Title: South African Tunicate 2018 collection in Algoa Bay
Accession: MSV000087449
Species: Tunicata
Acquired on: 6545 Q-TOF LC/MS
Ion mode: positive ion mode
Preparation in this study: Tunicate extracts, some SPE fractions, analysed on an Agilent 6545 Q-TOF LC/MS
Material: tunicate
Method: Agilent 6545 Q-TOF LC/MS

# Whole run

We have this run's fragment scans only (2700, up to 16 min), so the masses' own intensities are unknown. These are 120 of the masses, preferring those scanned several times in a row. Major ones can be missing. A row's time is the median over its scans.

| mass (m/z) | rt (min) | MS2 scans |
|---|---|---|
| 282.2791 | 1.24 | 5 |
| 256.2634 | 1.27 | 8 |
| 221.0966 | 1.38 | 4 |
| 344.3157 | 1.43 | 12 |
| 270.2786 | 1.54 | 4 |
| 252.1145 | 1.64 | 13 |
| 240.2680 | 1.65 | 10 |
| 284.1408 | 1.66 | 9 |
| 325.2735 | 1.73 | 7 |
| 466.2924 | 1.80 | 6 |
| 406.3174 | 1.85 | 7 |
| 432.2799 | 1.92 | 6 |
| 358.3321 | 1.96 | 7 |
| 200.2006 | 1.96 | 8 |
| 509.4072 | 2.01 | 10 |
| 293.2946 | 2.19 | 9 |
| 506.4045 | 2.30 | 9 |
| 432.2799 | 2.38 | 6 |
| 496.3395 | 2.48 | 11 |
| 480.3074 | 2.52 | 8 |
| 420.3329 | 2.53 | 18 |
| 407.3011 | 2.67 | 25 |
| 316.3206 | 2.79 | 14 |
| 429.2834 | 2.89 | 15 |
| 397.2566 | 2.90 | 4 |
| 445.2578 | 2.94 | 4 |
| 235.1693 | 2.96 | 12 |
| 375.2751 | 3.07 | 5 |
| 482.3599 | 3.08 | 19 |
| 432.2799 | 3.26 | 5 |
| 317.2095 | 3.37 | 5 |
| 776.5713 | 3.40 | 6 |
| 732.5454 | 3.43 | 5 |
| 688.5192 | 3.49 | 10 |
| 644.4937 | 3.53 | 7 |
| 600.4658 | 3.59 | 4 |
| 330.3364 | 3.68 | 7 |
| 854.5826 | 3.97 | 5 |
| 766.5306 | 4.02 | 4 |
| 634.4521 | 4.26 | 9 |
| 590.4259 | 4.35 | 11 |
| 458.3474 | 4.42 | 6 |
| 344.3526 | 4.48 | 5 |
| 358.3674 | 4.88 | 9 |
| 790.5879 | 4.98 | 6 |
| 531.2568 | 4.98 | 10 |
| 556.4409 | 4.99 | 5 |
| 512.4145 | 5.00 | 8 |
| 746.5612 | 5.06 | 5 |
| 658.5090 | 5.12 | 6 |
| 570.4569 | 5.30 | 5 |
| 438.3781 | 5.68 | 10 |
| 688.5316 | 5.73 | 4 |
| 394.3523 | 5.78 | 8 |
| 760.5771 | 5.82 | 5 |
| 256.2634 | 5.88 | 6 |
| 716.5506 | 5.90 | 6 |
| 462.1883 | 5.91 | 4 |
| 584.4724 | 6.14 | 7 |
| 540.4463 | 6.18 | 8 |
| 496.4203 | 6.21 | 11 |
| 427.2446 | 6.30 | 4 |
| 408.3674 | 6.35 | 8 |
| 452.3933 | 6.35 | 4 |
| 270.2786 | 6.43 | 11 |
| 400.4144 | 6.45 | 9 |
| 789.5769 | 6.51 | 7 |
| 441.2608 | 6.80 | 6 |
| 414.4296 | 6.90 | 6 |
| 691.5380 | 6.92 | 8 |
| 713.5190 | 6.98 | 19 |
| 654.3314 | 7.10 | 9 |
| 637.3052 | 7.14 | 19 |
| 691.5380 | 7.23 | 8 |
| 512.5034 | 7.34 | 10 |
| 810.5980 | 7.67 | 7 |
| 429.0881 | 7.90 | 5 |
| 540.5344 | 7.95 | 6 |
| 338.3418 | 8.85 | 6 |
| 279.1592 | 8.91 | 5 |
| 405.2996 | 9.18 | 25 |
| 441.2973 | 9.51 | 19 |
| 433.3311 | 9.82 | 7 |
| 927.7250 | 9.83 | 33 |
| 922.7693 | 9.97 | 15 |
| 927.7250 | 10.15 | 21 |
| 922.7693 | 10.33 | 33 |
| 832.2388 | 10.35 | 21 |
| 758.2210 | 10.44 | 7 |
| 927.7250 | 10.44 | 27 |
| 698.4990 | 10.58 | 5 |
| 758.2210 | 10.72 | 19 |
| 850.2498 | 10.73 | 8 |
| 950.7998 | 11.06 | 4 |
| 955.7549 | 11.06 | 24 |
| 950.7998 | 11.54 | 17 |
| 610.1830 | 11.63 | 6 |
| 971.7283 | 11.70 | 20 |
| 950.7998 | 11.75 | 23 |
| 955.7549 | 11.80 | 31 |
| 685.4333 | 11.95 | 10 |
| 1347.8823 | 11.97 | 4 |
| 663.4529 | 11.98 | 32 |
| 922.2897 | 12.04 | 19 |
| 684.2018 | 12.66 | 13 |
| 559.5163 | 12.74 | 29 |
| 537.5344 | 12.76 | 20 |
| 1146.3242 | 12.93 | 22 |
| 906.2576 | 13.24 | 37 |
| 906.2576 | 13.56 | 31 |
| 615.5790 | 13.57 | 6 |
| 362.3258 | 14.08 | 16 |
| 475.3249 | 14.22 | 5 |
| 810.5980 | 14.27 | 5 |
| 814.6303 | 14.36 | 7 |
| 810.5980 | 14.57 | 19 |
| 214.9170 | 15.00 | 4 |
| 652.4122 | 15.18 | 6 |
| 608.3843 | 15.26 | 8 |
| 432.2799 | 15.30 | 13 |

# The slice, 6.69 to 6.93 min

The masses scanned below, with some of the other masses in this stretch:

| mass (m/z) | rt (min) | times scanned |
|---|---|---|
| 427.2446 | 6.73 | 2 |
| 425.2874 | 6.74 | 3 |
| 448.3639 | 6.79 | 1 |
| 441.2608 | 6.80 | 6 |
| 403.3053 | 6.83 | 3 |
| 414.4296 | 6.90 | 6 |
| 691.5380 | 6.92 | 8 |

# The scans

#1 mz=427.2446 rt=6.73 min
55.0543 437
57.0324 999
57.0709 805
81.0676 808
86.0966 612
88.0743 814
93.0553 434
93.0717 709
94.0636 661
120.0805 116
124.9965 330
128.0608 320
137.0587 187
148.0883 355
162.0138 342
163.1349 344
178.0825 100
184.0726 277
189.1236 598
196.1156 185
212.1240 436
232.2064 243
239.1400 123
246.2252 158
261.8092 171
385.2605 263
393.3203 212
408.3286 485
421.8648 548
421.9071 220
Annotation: By mass alone: 120.0805 C8H10N+, 93.0553 C3H9O3+, 86.0966 C5H12N+, 55.0543 C4H7+. No formula scored well. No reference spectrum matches.

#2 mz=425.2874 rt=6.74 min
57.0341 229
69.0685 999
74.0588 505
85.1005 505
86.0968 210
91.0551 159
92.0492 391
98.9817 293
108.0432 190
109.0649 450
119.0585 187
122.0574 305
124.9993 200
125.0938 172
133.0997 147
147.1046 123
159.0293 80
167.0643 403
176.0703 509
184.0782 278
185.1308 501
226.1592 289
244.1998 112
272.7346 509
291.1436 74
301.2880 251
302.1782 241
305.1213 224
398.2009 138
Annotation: By mass alone: 109.0649 C7H9O+, 92.0492 C6H6N+, 86.0968 C5H12N+, 85.1005 C6H13+, 57.0341 C3H5O+. Commonly read as 86.0968 (leucine or isoleucine immonium), though other structures fit. No formula scored well. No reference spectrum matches.

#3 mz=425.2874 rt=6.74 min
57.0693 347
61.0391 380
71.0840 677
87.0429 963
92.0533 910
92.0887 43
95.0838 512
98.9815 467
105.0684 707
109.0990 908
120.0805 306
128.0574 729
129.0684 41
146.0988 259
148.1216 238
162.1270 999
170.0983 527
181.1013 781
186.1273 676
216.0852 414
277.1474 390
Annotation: By mass alone: 162.1270 C11H16N+, 120.0805 C8H10N+, 57.0693 C4H9+. Commonly read as 120.0805 (phenylalanine immonium), though other structures fit. No formula scored well. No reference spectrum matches.

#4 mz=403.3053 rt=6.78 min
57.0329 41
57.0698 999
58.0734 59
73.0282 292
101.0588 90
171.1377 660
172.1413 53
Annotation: The ion is C22H43O6+. Estimated probability 1.00.
Candidates for C22H42O6 [M+H]+, with the chance of each: Triethylene glycol bis(2-ethylhexanoate), CCCCC(CC)C(=O)OCCOCCOCCOC(=O)C(CC)CCCC, p=0.44 | CCCCC(CC)C(=O)OC(C)OCCOC(C)OC(=O)C(CC)CCCC, p=0.03 | Span 40, CCCCCCCCCCCCCCCC(=O)OCC(O)C1OCC(O)C1O, p=0.03 | CCCC(CCC)C(=O)OCCOCCOCCOC(=O)C(CCC)CCC (in silico), p=0.03 | something else, p=0.47
Peak formulas, by exact mass: 57.0329 C3H5O+ | 57.0698 C4H9+ | 73.0282 C3H5O2+ | 101.0588 C5H9O2+ | 171.1377 C10H19O2+

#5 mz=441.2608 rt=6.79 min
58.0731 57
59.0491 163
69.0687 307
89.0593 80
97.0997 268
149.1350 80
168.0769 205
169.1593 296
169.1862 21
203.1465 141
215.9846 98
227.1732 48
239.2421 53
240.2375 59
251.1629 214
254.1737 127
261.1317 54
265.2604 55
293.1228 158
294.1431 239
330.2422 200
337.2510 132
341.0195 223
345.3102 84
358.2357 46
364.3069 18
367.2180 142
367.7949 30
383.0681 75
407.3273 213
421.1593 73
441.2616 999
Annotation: By mass alone: 169.1593 C11H21O+, 89.0593 C4H9O2+, 59.0491 C3H7O+. Commonly read as 89.0593 (polyethylene glycol unit), though other structures fit. No formula scored well. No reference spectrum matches.

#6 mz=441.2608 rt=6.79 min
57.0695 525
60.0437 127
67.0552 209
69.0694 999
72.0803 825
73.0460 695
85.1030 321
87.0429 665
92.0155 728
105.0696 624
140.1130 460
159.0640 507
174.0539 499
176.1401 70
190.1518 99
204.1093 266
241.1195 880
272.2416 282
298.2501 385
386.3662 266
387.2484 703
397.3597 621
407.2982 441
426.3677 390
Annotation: By mass alone: 105.0696 C8H9+, 72.0803 C4H10N+, 69.0694 C5H9+, 60.0437 C2H6NO+, 57.0695 C4H9+. No formula scored well. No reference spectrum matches.

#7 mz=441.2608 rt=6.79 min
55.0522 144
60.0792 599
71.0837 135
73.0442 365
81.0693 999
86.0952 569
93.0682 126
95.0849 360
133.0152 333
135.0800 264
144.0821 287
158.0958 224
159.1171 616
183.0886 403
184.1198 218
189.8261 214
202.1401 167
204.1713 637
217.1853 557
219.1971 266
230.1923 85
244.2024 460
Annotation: By mass alone: 159.1171 C12H15+, 158.0958 C11H12N+, 95.0849 C7H11+, 81.0693 C6H9+. No formula scored well. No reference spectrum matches.

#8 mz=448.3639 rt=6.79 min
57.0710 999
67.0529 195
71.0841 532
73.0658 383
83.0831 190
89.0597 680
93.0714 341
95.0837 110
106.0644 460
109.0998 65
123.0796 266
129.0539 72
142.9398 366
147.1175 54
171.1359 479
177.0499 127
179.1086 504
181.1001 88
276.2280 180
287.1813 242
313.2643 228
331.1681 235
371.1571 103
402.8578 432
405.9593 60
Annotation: Ion formula probably C24H50NO6+.

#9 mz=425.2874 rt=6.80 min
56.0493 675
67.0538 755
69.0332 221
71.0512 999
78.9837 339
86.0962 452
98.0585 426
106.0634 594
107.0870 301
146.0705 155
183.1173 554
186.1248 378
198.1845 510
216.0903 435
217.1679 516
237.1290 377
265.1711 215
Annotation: By mass alone: 146.0705 C8H8N3+, 86.0962 C5H12N+, 67.0538 C5H7+, 56.0493 C3H6N+. Commonly read as 86.0962 (leucine or isoleucine immonium), though other structures fit. No formula scored well. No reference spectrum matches.

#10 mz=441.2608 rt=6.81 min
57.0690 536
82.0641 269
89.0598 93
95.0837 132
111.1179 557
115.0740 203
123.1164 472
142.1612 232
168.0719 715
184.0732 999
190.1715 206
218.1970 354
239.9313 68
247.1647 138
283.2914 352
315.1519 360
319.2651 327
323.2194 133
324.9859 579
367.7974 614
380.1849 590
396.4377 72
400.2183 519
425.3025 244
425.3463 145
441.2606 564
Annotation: By mass alone: 123.1164 C9H15+, 89.0598 C4H9O2+, 57.0690 C4H9+. No formula scored well. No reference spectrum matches.

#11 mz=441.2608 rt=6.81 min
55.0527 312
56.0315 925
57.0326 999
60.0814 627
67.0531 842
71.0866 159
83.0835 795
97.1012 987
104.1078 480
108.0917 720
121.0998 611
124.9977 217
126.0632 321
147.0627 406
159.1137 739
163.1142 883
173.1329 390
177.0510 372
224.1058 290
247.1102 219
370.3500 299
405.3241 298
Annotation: Ion formula probably C22H42KO6+. Another ion of the same compound would help confirm this. Some main peaks are unassigned, so the spectrum may be mixed.

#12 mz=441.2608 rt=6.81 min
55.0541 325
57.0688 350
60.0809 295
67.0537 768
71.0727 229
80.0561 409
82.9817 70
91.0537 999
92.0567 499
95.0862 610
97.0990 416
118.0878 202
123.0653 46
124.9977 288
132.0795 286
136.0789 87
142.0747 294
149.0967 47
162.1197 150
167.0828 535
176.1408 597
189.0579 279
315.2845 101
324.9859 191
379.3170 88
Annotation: Ion formula probably C22H42KO6+. Another ion of the same compound would help confirm this.

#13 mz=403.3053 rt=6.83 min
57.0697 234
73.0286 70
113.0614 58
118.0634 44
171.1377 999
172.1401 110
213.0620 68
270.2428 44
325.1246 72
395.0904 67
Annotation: The ion is C22H43O6+. A better scan would help confirm this. Estimated probability 0.91.
Candidates for C22H42O6 [M+H]+, with the chance of each: Triethylene glycol bis(2-ethylhexanoate), CCCCC(CC)C(=O)OCCOCCOCCOC(=O)C(CC)CCCC, p=0.08 | Span 40, CCCCCCCCCCCCCCCC(=O)OCC(O)C1OCC(O)C1O, p=0.03 | something else, p=0.89
Peak formulas, by exact mass: 57.0697 C4H9+ | 73.0286 C3H5O2+ | 171.1377 C10H19O2+

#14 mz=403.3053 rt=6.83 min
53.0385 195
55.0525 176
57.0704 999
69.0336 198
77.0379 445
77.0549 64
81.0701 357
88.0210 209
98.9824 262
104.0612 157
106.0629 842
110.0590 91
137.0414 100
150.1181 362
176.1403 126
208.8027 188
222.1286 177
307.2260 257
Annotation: Ion formula probably C22H43O6+. Estimated probability 0.71.
Candidates for C22H42O6 [M+H]+, with the chance of each: Span 40, CCCCCCCCCCCCCCCC(=O)OCC(O)C1OCC(O)C1O, p=0.17 | something else, p=0.83
Peak formulas, by exact mass: 53.0385 C4H5+ | 57.0704 C4H9+ | 69.0336 C4H5O+ | 77.0379 C6H5+ | 81.0701 C6H9+ | 104.0612 C8H8+• | 307.2260 C19H31O3+

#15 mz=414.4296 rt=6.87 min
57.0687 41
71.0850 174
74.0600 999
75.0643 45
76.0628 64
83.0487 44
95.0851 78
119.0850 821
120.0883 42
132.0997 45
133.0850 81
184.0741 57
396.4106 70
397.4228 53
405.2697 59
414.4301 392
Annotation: Ion formula probably C26H56NO2+. Estimated probability 0.85.
Peak formulas, by exact mass: 71.0850 C5H11+ | 74.0600 C3H8NO+ | 83.0487 C5H7O+ | 95.0851 C7H11+ | 414.4301 C26H56NO2+ (precursor)

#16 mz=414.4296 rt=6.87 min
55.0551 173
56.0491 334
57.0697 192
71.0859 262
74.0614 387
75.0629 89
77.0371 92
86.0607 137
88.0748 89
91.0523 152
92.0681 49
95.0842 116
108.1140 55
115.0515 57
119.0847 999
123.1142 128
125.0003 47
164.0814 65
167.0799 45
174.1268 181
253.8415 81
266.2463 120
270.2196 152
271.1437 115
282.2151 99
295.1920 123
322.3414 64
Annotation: Ion formula probably C26H56NO2+.

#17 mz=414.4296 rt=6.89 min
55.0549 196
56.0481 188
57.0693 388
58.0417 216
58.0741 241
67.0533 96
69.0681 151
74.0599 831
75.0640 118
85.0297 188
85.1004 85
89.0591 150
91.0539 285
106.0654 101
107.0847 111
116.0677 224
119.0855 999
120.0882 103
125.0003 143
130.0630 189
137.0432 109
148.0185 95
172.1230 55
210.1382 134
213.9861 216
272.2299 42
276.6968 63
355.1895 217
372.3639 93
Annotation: Ion formula probably C26H56NO2+. A better scan would help confirm this.

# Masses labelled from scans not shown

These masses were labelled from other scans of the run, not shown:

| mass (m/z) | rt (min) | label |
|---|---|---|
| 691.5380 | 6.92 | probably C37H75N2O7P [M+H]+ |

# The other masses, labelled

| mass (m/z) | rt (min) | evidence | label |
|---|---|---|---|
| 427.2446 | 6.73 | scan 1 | unknown |
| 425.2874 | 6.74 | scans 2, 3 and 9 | unknown |
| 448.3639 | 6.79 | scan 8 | tentatively C24H50NO6+ |
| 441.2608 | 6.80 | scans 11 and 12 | tentatively C22H42KO6+ (the spectrum may be mixed) |
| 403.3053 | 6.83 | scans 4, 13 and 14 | C22H43O6+ |
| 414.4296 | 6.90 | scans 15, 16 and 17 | tentatively C26H56NO2+ |